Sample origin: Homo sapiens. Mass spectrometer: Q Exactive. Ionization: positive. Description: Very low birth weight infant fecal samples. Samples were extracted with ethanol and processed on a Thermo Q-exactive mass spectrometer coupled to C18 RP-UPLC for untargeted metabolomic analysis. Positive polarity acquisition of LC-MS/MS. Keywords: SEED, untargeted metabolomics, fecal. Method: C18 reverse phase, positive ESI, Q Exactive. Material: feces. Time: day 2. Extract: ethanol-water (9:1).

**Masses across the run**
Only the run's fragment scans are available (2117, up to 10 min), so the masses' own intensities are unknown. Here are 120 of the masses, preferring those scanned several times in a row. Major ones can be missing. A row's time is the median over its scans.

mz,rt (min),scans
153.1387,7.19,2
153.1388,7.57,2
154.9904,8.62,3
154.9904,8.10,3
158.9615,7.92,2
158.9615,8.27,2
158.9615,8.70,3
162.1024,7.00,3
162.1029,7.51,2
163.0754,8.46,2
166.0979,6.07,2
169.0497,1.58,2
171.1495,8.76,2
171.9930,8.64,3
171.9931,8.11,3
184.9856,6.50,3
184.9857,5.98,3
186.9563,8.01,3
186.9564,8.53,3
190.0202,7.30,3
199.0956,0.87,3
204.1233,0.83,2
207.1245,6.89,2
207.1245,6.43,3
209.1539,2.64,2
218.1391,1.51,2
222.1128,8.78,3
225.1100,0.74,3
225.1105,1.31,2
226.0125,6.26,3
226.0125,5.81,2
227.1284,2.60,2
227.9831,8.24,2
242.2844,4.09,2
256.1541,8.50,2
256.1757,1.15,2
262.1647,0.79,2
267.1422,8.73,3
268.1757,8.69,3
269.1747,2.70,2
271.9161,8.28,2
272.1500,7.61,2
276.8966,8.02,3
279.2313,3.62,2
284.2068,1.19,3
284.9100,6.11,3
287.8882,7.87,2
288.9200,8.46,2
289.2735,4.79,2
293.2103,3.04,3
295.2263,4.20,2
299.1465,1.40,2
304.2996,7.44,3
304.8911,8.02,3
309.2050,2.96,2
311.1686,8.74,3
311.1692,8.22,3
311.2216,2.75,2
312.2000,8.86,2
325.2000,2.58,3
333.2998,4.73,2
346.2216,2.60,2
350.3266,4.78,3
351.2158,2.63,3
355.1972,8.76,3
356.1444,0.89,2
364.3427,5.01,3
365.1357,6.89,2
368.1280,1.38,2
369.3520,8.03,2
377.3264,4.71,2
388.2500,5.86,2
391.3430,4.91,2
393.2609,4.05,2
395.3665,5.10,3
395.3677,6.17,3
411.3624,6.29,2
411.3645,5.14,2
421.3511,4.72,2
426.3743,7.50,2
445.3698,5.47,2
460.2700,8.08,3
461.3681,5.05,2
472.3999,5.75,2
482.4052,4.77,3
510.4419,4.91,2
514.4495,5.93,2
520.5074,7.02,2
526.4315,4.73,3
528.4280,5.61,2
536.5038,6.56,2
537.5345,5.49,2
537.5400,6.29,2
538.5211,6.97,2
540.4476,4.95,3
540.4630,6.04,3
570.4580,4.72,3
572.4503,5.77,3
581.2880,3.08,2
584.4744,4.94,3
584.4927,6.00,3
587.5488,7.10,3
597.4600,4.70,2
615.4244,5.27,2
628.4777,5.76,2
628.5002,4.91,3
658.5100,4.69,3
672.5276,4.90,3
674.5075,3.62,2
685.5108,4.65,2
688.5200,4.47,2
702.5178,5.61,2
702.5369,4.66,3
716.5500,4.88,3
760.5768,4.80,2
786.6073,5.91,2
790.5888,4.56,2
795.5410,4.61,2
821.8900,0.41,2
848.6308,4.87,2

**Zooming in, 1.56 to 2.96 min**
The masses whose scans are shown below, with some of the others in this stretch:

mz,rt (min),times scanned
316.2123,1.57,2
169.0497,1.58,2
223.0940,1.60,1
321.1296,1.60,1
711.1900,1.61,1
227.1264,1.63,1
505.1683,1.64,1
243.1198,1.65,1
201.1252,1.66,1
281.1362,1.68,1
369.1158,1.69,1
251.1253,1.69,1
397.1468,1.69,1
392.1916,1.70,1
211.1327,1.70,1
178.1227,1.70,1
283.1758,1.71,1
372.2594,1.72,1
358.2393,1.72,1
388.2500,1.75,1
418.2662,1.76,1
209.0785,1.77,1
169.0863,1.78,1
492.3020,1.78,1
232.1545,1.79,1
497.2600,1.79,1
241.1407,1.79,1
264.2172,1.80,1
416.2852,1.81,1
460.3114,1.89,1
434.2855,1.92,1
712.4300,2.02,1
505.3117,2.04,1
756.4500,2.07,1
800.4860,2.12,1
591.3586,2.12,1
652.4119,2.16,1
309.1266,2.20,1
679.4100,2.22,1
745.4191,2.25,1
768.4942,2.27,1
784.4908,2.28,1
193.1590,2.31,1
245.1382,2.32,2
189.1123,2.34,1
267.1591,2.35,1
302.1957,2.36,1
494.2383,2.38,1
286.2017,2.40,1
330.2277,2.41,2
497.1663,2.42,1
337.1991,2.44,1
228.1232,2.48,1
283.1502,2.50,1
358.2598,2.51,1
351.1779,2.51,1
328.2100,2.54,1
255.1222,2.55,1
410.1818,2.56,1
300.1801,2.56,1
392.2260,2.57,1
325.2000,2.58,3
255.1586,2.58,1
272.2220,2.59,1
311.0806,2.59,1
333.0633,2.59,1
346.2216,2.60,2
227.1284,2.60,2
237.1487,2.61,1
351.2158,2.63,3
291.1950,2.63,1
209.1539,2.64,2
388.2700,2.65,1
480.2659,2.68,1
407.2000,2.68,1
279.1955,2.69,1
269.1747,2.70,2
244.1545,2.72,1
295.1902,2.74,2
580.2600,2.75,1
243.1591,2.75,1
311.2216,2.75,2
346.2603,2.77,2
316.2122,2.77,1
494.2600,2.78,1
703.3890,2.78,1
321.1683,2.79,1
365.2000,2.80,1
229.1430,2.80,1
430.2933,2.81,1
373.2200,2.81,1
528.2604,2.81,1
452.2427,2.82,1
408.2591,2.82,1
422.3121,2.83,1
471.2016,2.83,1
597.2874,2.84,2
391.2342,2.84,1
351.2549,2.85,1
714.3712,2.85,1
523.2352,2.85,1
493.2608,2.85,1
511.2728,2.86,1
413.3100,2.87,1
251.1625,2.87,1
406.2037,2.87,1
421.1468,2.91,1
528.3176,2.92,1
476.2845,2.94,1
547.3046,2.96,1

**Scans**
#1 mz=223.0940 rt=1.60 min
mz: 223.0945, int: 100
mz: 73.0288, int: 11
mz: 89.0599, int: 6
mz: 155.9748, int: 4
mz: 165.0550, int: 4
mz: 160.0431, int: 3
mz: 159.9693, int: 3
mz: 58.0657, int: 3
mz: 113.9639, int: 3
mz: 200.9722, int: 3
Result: Best ion formula, uncertain: C10H16NaO4+.

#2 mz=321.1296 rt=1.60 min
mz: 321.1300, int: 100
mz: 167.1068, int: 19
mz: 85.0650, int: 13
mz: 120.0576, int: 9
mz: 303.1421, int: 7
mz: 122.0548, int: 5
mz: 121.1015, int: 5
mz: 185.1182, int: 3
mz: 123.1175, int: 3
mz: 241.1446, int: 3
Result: Formula candidates: C12H21N2O8+, score 0.19. Low-mass fragments fit 123.1175 C9H15+, 121.1015 C9H13+.

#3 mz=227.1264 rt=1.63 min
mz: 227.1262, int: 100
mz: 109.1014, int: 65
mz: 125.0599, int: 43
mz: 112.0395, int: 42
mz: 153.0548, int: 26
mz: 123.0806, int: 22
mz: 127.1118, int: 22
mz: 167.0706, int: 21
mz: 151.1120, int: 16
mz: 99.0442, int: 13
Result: Composition C12H19O4+; not identified further. A better scan would help confirm this. Estimated probability 0.96.
Fragment ions:
227.1262 precursor
167.0706 C9H11O3+ (C3H8O lost)
153.0548 C8H9O3+ (C4H10O lost)
151.1120 C10H15O+ (C2H4O3 lost)
127.1118 C8H15O+
125.0599 C7H9O2+
123.0806 C8H11O+
109.1014 C8H13+
99.0442 C5H7O2+

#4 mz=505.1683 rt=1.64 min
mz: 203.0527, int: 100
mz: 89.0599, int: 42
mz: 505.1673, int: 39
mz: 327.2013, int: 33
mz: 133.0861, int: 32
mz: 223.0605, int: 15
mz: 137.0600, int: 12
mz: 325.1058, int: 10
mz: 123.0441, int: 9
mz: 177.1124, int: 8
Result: [M+Na]+ of C23H30O11; probably Hovetrichoside A, COc1cc(C(CO)C(OC2OC(CO)C(O)C(O)C2O)c2ccc(O)c(OC)c2)ccc1O or a near isomer. Estimated probability 0.89. Class: Stilbenes.
Fragment ions:
505.1673 precursor
325.1058 C17H18NaO5+
223.0605 C11H11O5+
203.0527 C6H12NaO6+
177.1124 C8H17O4+
137.0600 C8H9O2+
133.0861 C6H13O3+
123.0441 C7H7O2+
89.0599 C4H9O2+
Structure candidates for C23H30O11 [M+Na]+, most likely first:
Hovetrichoside A, COc1cc(C(CO)C(OC2OC(CO)C(O)C(O)C2O)c2ccc(O)c(OC)c2)ccc1O (0.24)
not listed (0.76)

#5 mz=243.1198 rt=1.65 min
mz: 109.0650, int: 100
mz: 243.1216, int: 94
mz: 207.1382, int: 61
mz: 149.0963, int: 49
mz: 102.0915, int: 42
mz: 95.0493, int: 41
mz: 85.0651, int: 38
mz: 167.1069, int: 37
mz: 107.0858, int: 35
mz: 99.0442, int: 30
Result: Low-mass fragments fit 107.0858 C8H11+.

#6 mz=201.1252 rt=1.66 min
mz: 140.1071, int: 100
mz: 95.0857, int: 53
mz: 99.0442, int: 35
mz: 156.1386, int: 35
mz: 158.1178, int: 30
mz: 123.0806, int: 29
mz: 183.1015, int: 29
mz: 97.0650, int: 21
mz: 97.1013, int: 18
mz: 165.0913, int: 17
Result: Low-mass fragments fit 97.1013 C7H13+, 95.0857 C7H11+.

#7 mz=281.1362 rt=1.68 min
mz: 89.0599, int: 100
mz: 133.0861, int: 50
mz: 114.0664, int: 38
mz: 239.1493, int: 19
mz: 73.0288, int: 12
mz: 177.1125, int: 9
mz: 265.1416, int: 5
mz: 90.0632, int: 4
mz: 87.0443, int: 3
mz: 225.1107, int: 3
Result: Low-mass fragments fit 89.0599 C4H9O2+, 73.0288 C3H5O2+.

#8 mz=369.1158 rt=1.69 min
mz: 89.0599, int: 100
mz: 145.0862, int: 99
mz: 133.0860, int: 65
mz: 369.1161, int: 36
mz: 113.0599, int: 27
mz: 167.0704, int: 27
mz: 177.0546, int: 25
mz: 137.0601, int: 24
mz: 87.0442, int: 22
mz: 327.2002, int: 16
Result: Best ion formula, uncertain: C15H22NaO9+. A better scan would help confirm this. Estimated probability 0.72.
Fragment ions:
369.1161 precursor
177.0546 C10H9O3+
167.0704 C9H11O3+
145.0862 C7H13O3+
137.0601 C8H9O2+
133.0860 C6H13O3+
113.0599 C6H9O2+
89.0599 C4H9O2+
87.0442 C4H7O2+

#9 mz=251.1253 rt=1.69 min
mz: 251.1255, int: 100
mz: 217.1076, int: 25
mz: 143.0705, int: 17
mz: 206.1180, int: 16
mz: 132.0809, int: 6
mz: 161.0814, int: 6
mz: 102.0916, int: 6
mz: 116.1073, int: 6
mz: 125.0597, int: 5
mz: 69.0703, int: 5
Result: Best ion formula, uncertain: C12H20NaO4+.

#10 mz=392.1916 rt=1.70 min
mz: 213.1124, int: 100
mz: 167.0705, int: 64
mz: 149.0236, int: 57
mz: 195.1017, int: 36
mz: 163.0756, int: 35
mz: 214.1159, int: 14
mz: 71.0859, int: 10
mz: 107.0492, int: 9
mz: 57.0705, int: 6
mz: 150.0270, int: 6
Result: Tentatively Dihydrosyringin, COc1cc(CCCO)cc(OC)c1OC1OC(CO)C(O)C(O)C1O or a related isomer (C17H26O9, [M+NH4]+). Estimated probability 0.62. Class: Organooxygen compounds.
Fragment ions:
213.1124 C11H17O4+
195.1017 C11H15O3+
167.0705 C9H11O3+
163.0756 C10H11O2+
149.0236 C8H5O3+
107.0492 C7H7O+
71.0859 C5H11+
57.0705 C4H9+

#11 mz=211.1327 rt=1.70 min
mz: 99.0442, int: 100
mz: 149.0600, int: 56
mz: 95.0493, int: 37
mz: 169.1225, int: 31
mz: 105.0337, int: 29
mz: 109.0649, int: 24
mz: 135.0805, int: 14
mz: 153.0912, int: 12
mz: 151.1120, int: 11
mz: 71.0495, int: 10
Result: Likely formula C12H18O3 ([M+H]+, ion C12H19O3+). Estimated probability 0.86.
Fragment ions:
169.1225 C10H17O2+ (C2H2O lost)
153.0912 C9H13O2+ (C3H6O lost)
151.1120 C10H15O+ (C2H4O2 lost)
149.0600 C9H9O2+
135.0805 C9H11O+ (C3H8O2 lost)
109.0649 C7H9O+
105.0337 C7H5O+
99.0442 C5H7O2+
95.0493 C6H7O+
71.0495 C4H7O+

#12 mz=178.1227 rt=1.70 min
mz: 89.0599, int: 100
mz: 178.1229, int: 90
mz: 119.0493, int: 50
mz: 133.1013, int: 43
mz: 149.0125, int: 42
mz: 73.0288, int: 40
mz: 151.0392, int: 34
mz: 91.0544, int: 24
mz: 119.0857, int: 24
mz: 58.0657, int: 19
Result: Likely formula C11H15NO ([M+H]+, ion C11H16NO+). Some main peaks are unassigned, so the spectrum may be mixed.

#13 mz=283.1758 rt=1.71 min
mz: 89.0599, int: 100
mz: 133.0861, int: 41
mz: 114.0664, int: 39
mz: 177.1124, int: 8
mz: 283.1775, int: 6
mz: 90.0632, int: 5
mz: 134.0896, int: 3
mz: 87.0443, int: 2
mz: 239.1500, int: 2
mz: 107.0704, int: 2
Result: [M+H]+ of C12H26O7, probably Hexaethylene glycol, OCCOCCOCCOCCOCCOCCO. Estimated probability 0.81.
Fragment ions:
283.1775 precursor
177.1124 C8H17O4+ (piece *CCOCCOCCOCCO)
133.0861 C6H13O3+ (piece *CCOCCOCCO)
89.0599 C4H9O2+ (piece *CCOCCO)
Structure candidates for C12H26O7 [M+H]+, most likely first:
Hexaethylene glycol, OCCOCCOCCOCCOCCOCCO (0.81)
not listed (0.19)

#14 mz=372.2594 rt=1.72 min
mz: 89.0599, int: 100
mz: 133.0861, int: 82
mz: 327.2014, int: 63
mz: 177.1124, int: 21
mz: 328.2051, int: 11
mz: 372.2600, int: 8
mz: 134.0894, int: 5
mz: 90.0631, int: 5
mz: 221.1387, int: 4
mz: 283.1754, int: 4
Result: Likely formula C16H34O8 ([M+NH4]+, ion C16H38NO8+). Estimated probability 0.87.
Fragment ions:
372.2600 precursor
327.2014 C14H31O8+ (C2H7N lost)
283.1754 C12H27O7+ (C4H11NO lost)
177.1124 C8H17O4+
133.0861 C6H13O3+
89.0599 C4H9O2+

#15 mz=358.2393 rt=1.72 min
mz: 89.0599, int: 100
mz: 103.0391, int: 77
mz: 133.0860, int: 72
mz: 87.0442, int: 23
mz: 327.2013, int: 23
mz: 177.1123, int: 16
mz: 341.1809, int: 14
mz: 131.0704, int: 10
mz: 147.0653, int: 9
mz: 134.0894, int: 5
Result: Low-mass fragments fit 103.0391 C4H7O3+, 89.0599 C4H9O2+, 87.0442 C4H7O2+.

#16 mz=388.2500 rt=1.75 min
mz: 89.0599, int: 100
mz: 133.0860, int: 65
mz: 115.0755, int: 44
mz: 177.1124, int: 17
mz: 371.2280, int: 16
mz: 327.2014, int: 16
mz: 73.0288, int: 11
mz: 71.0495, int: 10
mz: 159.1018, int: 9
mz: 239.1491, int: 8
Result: Formula candidates: C20H38NO4S+, score 0.17. Low-mass fragments fit 89.0599 C4H9O2+, 73.0288 C3H5O2+.

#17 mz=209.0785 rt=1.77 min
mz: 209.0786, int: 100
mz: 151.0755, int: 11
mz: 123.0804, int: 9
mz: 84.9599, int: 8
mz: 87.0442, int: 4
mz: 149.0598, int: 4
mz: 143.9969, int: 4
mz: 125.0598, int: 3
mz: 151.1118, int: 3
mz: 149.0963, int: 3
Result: Likely formula C9H14O4 ([M+Na]+, ion C9H14NaO4+). Another ion of the same compound would help confirm this. Estimated probability 0.84.
Fragment ions:
209.0786 precursor
151.0755 C9H11O2+
149.0598 C9H9O2+
125.0598 C7H9O2+ (C2H5NaO2 lost)
123.0804 C8H11O+ (CH3NaO3 lost)
87.0442 C4H7O2+

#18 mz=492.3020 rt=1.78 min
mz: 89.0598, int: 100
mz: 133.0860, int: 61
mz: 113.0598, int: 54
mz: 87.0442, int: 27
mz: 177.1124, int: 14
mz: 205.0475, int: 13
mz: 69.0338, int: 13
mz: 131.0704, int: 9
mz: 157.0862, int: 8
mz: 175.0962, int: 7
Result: Best ion formula, uncertain: C20H46NO12+. Another ion of the same compound would help confirm this. Estimated probability 0.88.
Fragment ions:
177.1124 C8H17O4+
175.0962 C8H15O4+
157.0862 C8H13O3+
133.0860 C6H13O3+
131.0704 C6H11O3+
113.0598 C6H9O2+
89.0598 C4H9O2+
87.0442 C4H7O2+
69.0338 C4H5O+

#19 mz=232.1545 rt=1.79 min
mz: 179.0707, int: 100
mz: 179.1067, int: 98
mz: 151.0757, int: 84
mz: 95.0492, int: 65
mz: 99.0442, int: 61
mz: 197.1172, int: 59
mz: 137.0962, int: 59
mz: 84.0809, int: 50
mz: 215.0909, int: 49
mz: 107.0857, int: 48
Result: Composition C11H22NO4+; not identified further. Estimated probability 0.94.
Fragment ions:
197.1172 C11H17O3+ (H2O + NH3 lost)
179.1067 C11H15O2+ (2 H2O + NH3 lost)
151.0757 C9H11O2+
137.0962 C9H13O+
107.0857 C8H11+
99.0442 C5H7O2+
95.0492 C6H7O+

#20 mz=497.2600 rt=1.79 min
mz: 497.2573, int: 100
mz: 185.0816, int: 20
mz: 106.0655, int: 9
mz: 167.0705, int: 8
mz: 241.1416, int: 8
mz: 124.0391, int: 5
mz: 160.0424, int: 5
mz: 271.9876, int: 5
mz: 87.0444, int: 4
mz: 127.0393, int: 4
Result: Low-mass fragments fit 106.0655 C7H8N+, 87.0444 C4H7O2+.

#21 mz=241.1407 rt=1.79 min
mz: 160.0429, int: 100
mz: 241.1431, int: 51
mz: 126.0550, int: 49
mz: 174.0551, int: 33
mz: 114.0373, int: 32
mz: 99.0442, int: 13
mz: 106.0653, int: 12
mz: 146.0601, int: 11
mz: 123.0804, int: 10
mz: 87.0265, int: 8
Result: Best ion formula, uncertain: C11H22NaO4+. Another ion of the same compound would help confirm this. Some main peaks are unassigned, so the spectrum may be mixed.

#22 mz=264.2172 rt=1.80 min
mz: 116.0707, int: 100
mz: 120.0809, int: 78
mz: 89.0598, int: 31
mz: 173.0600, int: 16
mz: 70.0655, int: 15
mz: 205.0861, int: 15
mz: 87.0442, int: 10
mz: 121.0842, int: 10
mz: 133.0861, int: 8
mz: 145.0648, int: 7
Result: Best ion formula, uncertain: C13H30NO4+. A better scan would help confirm this. Estimated probability 0.80.
Fragment ions:
133.0861 C6H13O3+
89.0598 C4H9O2+
87.0442 C4H7O2+

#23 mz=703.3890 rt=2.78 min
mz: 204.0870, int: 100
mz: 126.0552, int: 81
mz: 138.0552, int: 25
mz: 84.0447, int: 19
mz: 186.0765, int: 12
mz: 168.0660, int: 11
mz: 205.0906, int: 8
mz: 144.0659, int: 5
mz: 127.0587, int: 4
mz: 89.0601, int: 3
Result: Tentatively CC(=O)NC1C(OC2CCC3(C)C(C2)CC(O)C2C3CCC3(C)C(C(C)CCC(=O)NCCS(=O)(=O)O)CCC23)OC(CO)C(O)C1O or a related isomer (C34H58N2O11S, [M+H]+). Estimated probability 0.52. Class: Steroids and steroid derivatives.
Fragment ions:
204.0870 C8H14NO5+
186.0765 C8H12NO4+
168.0660 C8H10NO3+
144.0659 C6H10NO3+
138.0552 C7H8NO2+
126.0552 C6H8NO2+
84.0447 C4H6NO+
Structure candidates for C34H58N2O11S [M+H]+, most likely first:
CC(=O)NC1C(OC2CCC3(C)C(C2)CC(O)C2C3CCC3(C)C(C(C)CCC(=O)NCCS(=O)(=O)O)CCC23)OC(CO)C(O)C1O (0.36)
CC(=O)NC1C(OC2CCC3(C)C(CCC4C3CC(O)C3(C)C(C(C)CCC(=O)NCCS(=O)(=O)O)CCC43)C2)OC(CO)C(O)C1O (0.10)
CC(=O)NC1C(OC2CC3CC(O)CCC3(C)C3CCC4(C)C(C(C)CCC(=O)NCCS(=O)(=O)O)CCC4C23)OC(CO)C(O)C1O (in silico) (0.05)
not listed (0.49)

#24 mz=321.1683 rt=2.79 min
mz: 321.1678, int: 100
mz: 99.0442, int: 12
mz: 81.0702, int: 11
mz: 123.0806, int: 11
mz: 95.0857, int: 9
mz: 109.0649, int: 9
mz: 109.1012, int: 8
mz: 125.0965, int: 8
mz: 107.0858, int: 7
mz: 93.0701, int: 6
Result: Best ion formula, uncertain: C18H25O5+. A better scan would help confirm this. Estimated probability 0.79.
Fragment ions:
321.1678 precursor
125.0965 C8H13O+
123.0806 C8H11O+
109.1012 C8H13+
109.0649 C7H9O+
107.0858 C8H11+
99.0442 C5H7O2+
95.0857 C7H11+
93.0701 C7H9+
81.0702 C6H9+

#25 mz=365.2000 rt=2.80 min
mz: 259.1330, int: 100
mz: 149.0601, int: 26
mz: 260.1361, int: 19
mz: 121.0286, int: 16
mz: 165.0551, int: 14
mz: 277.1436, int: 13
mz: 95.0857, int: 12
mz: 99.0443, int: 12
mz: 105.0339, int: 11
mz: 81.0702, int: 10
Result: Low-mass fragments fit 95.0857 C7H11+, 81.0702 C6H9+.

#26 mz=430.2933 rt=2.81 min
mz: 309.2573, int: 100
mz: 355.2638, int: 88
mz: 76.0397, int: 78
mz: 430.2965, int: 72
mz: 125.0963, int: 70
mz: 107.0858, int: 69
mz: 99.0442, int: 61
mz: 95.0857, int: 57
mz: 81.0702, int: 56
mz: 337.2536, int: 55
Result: Best ion formula, uncertain: C26H40NO4+. Estimated probability 0.53.
Fragment ions:
430.2965 precursor
355.2638 C24H35O2+ (C2H5NO2 lost)
337.2536 C24H33O+ (C2H7NO3 lost)
309.2573 C23H33+
125.0963 C8H13O+
107.0858 C8H11+
99.0442 C5H7O2+
95.0857 C7H11+
81.0702 C6H9+
76.0397 C2H6NO2+

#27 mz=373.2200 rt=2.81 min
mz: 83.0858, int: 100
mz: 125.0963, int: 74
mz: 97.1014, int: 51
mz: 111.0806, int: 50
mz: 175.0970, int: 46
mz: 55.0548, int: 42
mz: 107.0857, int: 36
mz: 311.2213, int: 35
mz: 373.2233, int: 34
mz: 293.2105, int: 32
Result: Likely formula C19H32O7 ([M+H]+, ion C19H33O7+). Estimated probability 0.71.
Fragment ions:
373.2233 precursor
311.2213 C18H31O4+ (CH2O3 lost)
293.2105 C18H29O3+ (CH4O4 lost)
175.0970 C8H15O4+
125.0963 C8H13O+
111.0806 C7H11O+
107.0857 C8H11+
97.1014 C7H13+
83.0858 C6H11+
55.0548 C4H7+

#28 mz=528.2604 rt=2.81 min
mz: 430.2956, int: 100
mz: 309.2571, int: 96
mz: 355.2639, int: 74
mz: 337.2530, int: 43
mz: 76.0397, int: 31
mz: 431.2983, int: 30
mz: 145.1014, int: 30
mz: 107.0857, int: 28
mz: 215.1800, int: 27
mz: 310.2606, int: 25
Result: Likely formula C26H41NO8S ([M+H]+, ion C26H42NO8S+). Estimated probability 0.82. Class: Steroids and steroid derivatives.
Fragment ions:
430.2956 C26H40NO4+ (H2O4S lost)
355.2639 C24H35O2+
337.2530 C24H33O+
309.2571 C23H33+
215.1800 C16H23+
145.1014 C11H13+
107.0857 C8H11+
76.0397 C2H6NO2+
Structure candidates for C26H41NO8S [M+H]+, most likely first:
CC(CCC(=O)NCC(=O)O)C1CCC2C3CCC4CC(OS(=O)(=O)O)CCC4(C)C3CC(=O)C12C (in silico) (0.12)
not listed (0.88)

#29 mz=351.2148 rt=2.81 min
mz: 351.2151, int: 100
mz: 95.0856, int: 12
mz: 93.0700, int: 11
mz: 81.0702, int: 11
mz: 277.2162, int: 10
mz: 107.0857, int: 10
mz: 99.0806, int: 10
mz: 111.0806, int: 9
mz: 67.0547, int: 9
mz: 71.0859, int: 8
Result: Composition C20H31O5+; not identified further. A better scan would help confirm this. Estimated probability 0.96.
Fragment ions:
351.2151 precursor
277.2162 C18H29O2+ (C2H2O3 lost)
111.0806 C7H11O+
107.0857 C8H11+
99.0806 C6H11O+
95.0856 C7H11+
93.0700 C7H9+
81.0702 C6H9+
71.0859 C5H11+
67.0547 C5H7+

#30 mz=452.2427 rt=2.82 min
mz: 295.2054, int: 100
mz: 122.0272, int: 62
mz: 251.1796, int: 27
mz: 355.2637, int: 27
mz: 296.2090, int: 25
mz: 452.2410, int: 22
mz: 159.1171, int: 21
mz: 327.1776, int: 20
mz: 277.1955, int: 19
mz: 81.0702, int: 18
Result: Low-mass fragments fit 159.1171 C12H15+, 81.0702 C6H9+.

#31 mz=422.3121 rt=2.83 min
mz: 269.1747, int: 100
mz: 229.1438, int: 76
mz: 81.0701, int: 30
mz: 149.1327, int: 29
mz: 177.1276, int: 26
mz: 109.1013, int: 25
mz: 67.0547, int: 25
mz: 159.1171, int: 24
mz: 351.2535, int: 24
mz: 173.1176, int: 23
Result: Composition C21H44NO7+; not identified further. Estimated probability 0.97. Class: Fatty Acyls.
Fragment ions:
351.2535 C21H35O4+
229.1438 C12H21O4+
177.1276 C12H17O+
173.1176 C9H17O3+
159.1171 C12H15+
149.1327 C11H17+
109.1013 C8H13+
81.0701 C6H9+
67.0547 C5H7+

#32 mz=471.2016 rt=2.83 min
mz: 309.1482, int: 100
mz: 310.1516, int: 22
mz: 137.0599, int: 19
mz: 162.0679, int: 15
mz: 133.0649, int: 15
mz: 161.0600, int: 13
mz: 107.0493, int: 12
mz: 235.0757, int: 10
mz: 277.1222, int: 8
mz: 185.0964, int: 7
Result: Best ion formula, uncertain: C26H31O8+. Estimated probability 0.75.
Fragment ions:
309.1482 C20H21O3+
277.1222 C19H17O2+
235.0757 C16H11O2+
185.0964 C13H13O+
162.0679 C10H10O2+•
161.0600 C10H9O2+
137.0599 C8H9O2+
133.0649 C9H9O+
107.0493 C7H7O+

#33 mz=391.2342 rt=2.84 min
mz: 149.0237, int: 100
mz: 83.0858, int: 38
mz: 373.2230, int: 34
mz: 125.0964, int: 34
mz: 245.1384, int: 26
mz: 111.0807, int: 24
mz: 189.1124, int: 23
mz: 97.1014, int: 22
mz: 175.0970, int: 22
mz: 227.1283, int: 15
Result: Best ion formula, uncertain: C19H35O8+.
Fragment ions:
373.2230 C19H33O7+ (H2O lost)
245.1384 C12H21O5+
227.1283 C12H19O4+
189.1124 C9H17O4+
175.0970 C8H15O4+
149.0237 C8H5O3+
125.0964 C8H13O+
111.0807 C7H11O+
97.1014 C7H13+
83.0858 C6H11+

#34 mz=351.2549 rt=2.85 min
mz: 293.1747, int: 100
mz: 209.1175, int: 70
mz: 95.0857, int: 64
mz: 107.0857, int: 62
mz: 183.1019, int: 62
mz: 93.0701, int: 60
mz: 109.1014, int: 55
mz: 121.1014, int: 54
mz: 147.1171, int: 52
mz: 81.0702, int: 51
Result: Best ion formula, uncertain: C21H35O4+. Estimated probability 0.78.
Fragment ions:
293.1747 C17H25O4+ (C4H10 lost)
209.1175 C12H17O3+
183.1019 C10H15O3+
147.1171 C11H15+
121.1014 C9H13+
109.1014 C8H13+
107.0857 C8H11+
95.0857 C7H11+
93.0701 C7H9+
81.0702 C6H9+

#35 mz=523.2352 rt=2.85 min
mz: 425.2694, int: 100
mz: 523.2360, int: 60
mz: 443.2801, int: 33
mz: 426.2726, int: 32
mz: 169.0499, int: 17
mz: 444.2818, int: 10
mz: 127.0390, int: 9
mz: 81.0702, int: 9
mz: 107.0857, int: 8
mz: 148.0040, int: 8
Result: Losses from the precursor: SO3 to 443.2801. Low-mass fragments fit 107.0857 C8H11+, 81.0702 C6H9+.

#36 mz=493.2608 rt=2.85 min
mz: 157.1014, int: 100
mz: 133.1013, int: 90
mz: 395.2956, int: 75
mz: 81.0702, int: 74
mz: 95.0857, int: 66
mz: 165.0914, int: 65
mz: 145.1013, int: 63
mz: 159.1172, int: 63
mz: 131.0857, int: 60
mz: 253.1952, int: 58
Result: Formula candidates: C27H41O6S+, score 0.23. Low-mass fragments fit 159.1172 C12H15+, 157.1014 C12H13+, 145.1013 C11H13+, 133.1013 C10H13+, 131.0857 C10H11+, 95.0857 C7H11+, 81.0702 C6H9+.

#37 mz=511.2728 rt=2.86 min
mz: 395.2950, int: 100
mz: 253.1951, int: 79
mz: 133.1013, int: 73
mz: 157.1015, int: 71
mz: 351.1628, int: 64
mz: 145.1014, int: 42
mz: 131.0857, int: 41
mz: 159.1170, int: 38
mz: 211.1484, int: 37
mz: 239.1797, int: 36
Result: Likely formula C27H42O7S ([M+H]+, ion C27H43O7S+). Estimated probability 0.75. Class: Steroids and steroid derivatives.
Fragment ions:
351.1628 C19H27O4S+
253.1951 C19H25+
239.1797 C18H23+
211.1484 C16H19+
159.1170 C12H15+
157.1015 C12H13+
145.1014 C11H13+
133.1013 C10H13+
131.0857 C10H11+

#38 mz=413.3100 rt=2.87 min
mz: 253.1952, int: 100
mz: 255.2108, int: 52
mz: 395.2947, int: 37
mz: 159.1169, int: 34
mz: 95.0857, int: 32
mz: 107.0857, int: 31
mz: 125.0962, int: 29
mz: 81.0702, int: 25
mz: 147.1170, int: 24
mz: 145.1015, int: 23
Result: Low-mass fragments fit 159.1169 C12H15+, 147.1170 C11H15+, 145.1015 C11H13+, 107.0857 C8H11+, 95.0857 C7H11+, 81.0702 C6H9+.

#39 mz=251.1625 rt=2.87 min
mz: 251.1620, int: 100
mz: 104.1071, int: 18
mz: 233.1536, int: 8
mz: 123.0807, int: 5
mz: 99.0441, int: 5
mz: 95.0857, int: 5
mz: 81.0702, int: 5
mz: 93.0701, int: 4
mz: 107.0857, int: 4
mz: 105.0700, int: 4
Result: Low-mass fragments fit 107.0857 C8H11+, 105.0700 C8H9+, 104.1071 C5H14NO+, 95.0857 C7H11+, 93.0701 C7H9+, 81.0702 C6H9+.

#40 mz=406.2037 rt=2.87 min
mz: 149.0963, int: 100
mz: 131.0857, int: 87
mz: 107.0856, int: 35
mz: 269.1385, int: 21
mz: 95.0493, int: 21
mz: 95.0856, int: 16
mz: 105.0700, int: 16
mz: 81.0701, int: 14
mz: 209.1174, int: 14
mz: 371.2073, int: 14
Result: Low-mass fragments fit 131.0857 C10H11+, 107.0856 C8H11+, 105.0700 C8H9+, 95.0856 C7H11+, 81.0701 C6H9+.

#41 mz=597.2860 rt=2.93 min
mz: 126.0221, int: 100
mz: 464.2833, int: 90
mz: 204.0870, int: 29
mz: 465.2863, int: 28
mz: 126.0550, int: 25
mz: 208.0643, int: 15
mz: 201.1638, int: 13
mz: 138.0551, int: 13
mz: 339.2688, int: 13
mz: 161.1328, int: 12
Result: Best ion formula, uncertain: C26H49N2O9S2+. Estimated probability 0.51.
Fragment ions:
464.2833 C22H42NO9+
339.2688 C24H35O+
208.0643 C7H14NO4S+
201.1638 C15H21+
161.1328 C12H17+
138.0551 C7H8NO2+
126.0550 C6H8NO2+
126.0221 C2H8NO3S+
Structure candidates for C26H45NO9S2 [M+NH4]+, most likely first:
Taurochenodeoxycholic acid 3-sulfate, CC(CCC(=O)NCCS(=O)(=O)O)C1CCC2C3C(O)CC4CC(OS(=O)(=O)O)CCC4(C)C3CCC12C (0.21)
Taurochenodeoxycholic acid 7-sulfate, CC(CCC(=O)NCCS(=O)(=O)O)C1CCC2C3C(OS(=O)(=O)O)CC4CC(O)CCC4(C)C3CCC12C (0.04)
not listed (0.75)

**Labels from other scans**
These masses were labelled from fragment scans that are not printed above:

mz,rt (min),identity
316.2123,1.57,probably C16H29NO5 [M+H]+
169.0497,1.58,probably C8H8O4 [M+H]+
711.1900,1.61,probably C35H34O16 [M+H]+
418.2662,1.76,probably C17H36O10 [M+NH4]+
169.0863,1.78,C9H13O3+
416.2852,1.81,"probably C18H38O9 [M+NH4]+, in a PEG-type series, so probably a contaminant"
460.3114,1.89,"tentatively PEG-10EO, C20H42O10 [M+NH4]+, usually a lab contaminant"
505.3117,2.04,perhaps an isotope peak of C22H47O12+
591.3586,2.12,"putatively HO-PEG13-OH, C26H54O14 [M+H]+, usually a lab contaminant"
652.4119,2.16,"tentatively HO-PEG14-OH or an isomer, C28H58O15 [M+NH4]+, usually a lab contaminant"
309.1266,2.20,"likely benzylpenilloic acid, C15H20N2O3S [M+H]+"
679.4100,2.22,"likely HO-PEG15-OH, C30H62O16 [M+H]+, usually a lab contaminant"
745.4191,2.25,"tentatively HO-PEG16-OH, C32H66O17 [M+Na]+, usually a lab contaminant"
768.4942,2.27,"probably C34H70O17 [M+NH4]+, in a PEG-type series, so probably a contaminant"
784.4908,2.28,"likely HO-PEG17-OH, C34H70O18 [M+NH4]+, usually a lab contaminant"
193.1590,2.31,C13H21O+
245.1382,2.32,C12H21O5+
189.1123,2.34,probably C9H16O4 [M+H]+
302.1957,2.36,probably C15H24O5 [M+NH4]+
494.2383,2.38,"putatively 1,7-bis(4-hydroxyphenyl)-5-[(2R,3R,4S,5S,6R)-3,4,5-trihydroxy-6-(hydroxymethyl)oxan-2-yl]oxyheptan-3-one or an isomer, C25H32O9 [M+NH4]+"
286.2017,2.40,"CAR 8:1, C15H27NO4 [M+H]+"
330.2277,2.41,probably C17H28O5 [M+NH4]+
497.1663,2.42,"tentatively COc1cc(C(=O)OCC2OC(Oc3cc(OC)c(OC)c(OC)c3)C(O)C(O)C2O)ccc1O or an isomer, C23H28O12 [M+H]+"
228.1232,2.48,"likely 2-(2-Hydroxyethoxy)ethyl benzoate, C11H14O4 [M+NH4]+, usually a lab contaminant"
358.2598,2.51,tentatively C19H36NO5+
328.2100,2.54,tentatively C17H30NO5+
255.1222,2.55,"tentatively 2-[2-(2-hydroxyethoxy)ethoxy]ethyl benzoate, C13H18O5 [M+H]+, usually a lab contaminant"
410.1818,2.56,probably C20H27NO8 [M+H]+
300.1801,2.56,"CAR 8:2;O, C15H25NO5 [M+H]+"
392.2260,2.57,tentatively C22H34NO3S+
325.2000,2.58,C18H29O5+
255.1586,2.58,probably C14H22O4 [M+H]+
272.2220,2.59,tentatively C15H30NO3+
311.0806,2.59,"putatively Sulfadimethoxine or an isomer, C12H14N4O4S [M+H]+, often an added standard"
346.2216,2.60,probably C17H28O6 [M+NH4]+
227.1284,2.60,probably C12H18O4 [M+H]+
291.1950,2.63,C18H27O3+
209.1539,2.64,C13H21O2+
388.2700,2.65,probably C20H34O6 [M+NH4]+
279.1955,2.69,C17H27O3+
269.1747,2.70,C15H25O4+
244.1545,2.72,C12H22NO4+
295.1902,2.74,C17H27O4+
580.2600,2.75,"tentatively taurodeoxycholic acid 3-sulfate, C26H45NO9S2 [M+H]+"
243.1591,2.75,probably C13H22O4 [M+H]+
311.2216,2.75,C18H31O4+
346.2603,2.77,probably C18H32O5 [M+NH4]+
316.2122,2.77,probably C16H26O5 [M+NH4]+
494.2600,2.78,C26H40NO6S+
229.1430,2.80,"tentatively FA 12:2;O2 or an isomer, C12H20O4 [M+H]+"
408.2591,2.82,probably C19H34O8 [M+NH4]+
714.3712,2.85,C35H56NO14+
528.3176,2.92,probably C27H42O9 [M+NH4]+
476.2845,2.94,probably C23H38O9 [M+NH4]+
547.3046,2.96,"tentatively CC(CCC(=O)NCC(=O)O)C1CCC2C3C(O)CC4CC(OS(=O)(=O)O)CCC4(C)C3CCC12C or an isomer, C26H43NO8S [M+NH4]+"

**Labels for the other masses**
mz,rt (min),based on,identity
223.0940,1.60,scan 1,tentatively C10H16NaO4+
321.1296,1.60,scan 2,no label
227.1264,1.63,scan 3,probably C12H19O4+
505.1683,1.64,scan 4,"likely Hovetrichoside A or an isomer, C23H30O11 [M+Na]+"
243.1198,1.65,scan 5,no label
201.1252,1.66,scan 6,no label
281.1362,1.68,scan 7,no label
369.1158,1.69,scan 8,tentatively C15H22NaO9+
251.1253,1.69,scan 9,tentatively C12H20NaO4+
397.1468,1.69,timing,probably [M+Na]+ of the molecule that gives 392.1916 (tentatively Dihydrosyringin or an isomer)
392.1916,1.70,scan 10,"tentatively Dihydrosyringin or an isomer, C17H26O9 [M+NH4]+"
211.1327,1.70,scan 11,probably C12H18O3 [M+H]+
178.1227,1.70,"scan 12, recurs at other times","probably C11H15NO [M+H]+ (the spectrum may be mixed) (perhaps background, or a peak's tail)"
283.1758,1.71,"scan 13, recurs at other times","likely Hexaethylene glycol, C12H26O7 [M+H]+, usually a lab contaminant (perhaps background, or a peak's tail)"
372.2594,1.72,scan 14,"probably C16H34O8 [M+NH4]+, in a PEG-type series, so probably a contaminant"
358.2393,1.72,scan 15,no label
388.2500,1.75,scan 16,no label
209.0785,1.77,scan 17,probably C9H14O4 [M+Na]+
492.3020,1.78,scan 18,tentatively C20H46NO12+
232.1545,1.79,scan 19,C11H22NO4+
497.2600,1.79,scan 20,no label
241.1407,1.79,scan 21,tentatively C11H22NaO4+ (the spectrum may be mixed)
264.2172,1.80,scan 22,tentatively C13H30NO4+
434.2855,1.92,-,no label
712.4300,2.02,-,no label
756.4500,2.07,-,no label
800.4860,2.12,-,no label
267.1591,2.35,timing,probably [M+H-H2O]+ of the molecule that gives 302.1957 (C15H24O5)
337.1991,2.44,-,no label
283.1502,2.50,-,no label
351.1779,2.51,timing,probably [M+Na]+ of the molecule that gives 346.2216 (C17H28O6)
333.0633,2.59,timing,"probably [M+Na]+ of the molecule that gives 311.0806 (putatively Sulfadimethoxine or an isomer), often an added standard"
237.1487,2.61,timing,probably [M+H-H2O]+ of the molecule that gives 255.1586 (C14H22O4)
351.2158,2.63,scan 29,probably C20H31O5+
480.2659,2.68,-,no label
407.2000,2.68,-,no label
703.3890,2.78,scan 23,"tentatively CC(=O)NC1C(OC2CCC3(C)C(C2)CC(O)C2C3CCC3(C)C(C(C)CCC(=O)NCCS(=O)(=O)O)CCC23)OC(CO)C(O)C1O or an isomer, C34H58N2O11S [M+H]+"
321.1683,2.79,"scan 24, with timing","tentatively C18H25O5+, though it may just be [M+Na]+ of the molecule that gives 316.2122 (C16H26O5)"
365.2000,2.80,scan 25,no label
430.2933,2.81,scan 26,tentatively C26H40NO4+
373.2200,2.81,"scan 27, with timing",probably [M+H-H2O]+ of the molecule that gives 408.2591 (C19H34O8)
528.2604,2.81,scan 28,probably C26H41NO8S [M+H]+
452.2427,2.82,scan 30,no label
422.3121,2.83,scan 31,C21H44NO7+
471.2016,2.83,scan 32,tentatively C26H31O8+
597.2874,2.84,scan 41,tentatively C26H49N2O9S2+
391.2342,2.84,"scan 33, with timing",probably [M+H]+ of the molecule that gives 408.2591 (C19H34O8)
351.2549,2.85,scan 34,tentatively C21H35O4+
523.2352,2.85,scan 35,no label
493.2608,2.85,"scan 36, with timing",probably [M+H-H2O]+ of the molecule that gives 511.2728 (C27H42O7S)
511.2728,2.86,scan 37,probably C27H42O7S [M+H]+
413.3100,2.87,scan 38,no label
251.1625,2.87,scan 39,no label
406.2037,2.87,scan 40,no label
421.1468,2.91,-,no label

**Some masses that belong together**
- At 1.70 min, 2 masses probably come from one molecule, tentatively Dihydrosyringin or an isomer (C17H26O9): 392.1916 [M+NH4]+ and 397.1468 [M+Na]+.
- At 2.36 min, 2 masses probably come from one molecule, C15H24O5: 302.1957 [M+NH4]+ and 267.1591 [M+H-H2O]+.
- At 2.58 min, 2 masses probably come from one molecule, C14H22O4: 255.1586 [M+H]+ and 237.1487 [M+H-H2O]+.
- At 2.59 min, 2 masses probably come from one molecule, putatively Sulfadimethoxine or an isomer (C12H14N4O4S), often an added standard: 311.0806 [M+H]+ and 333.0633 [M+Na]+.
- At 2.60 min, 2 masses probably come from one molecule, C17H28O6: 346.2216 [M+NH4]+ and 351.1779 [M+Na]+.
- At 2.82 min, 3 masses probably come from one molecule, C19H34O8: 408.2591 [M+NH4]+, 391.2342 [M+H]+ and 373.2200 [M+H-H2O]+.
- At 2.86 min, 2 masses probably come from one molecule, C27H42O7S: 511.2728 [M+H]+ and 493.2608 [M+H-H2O]+.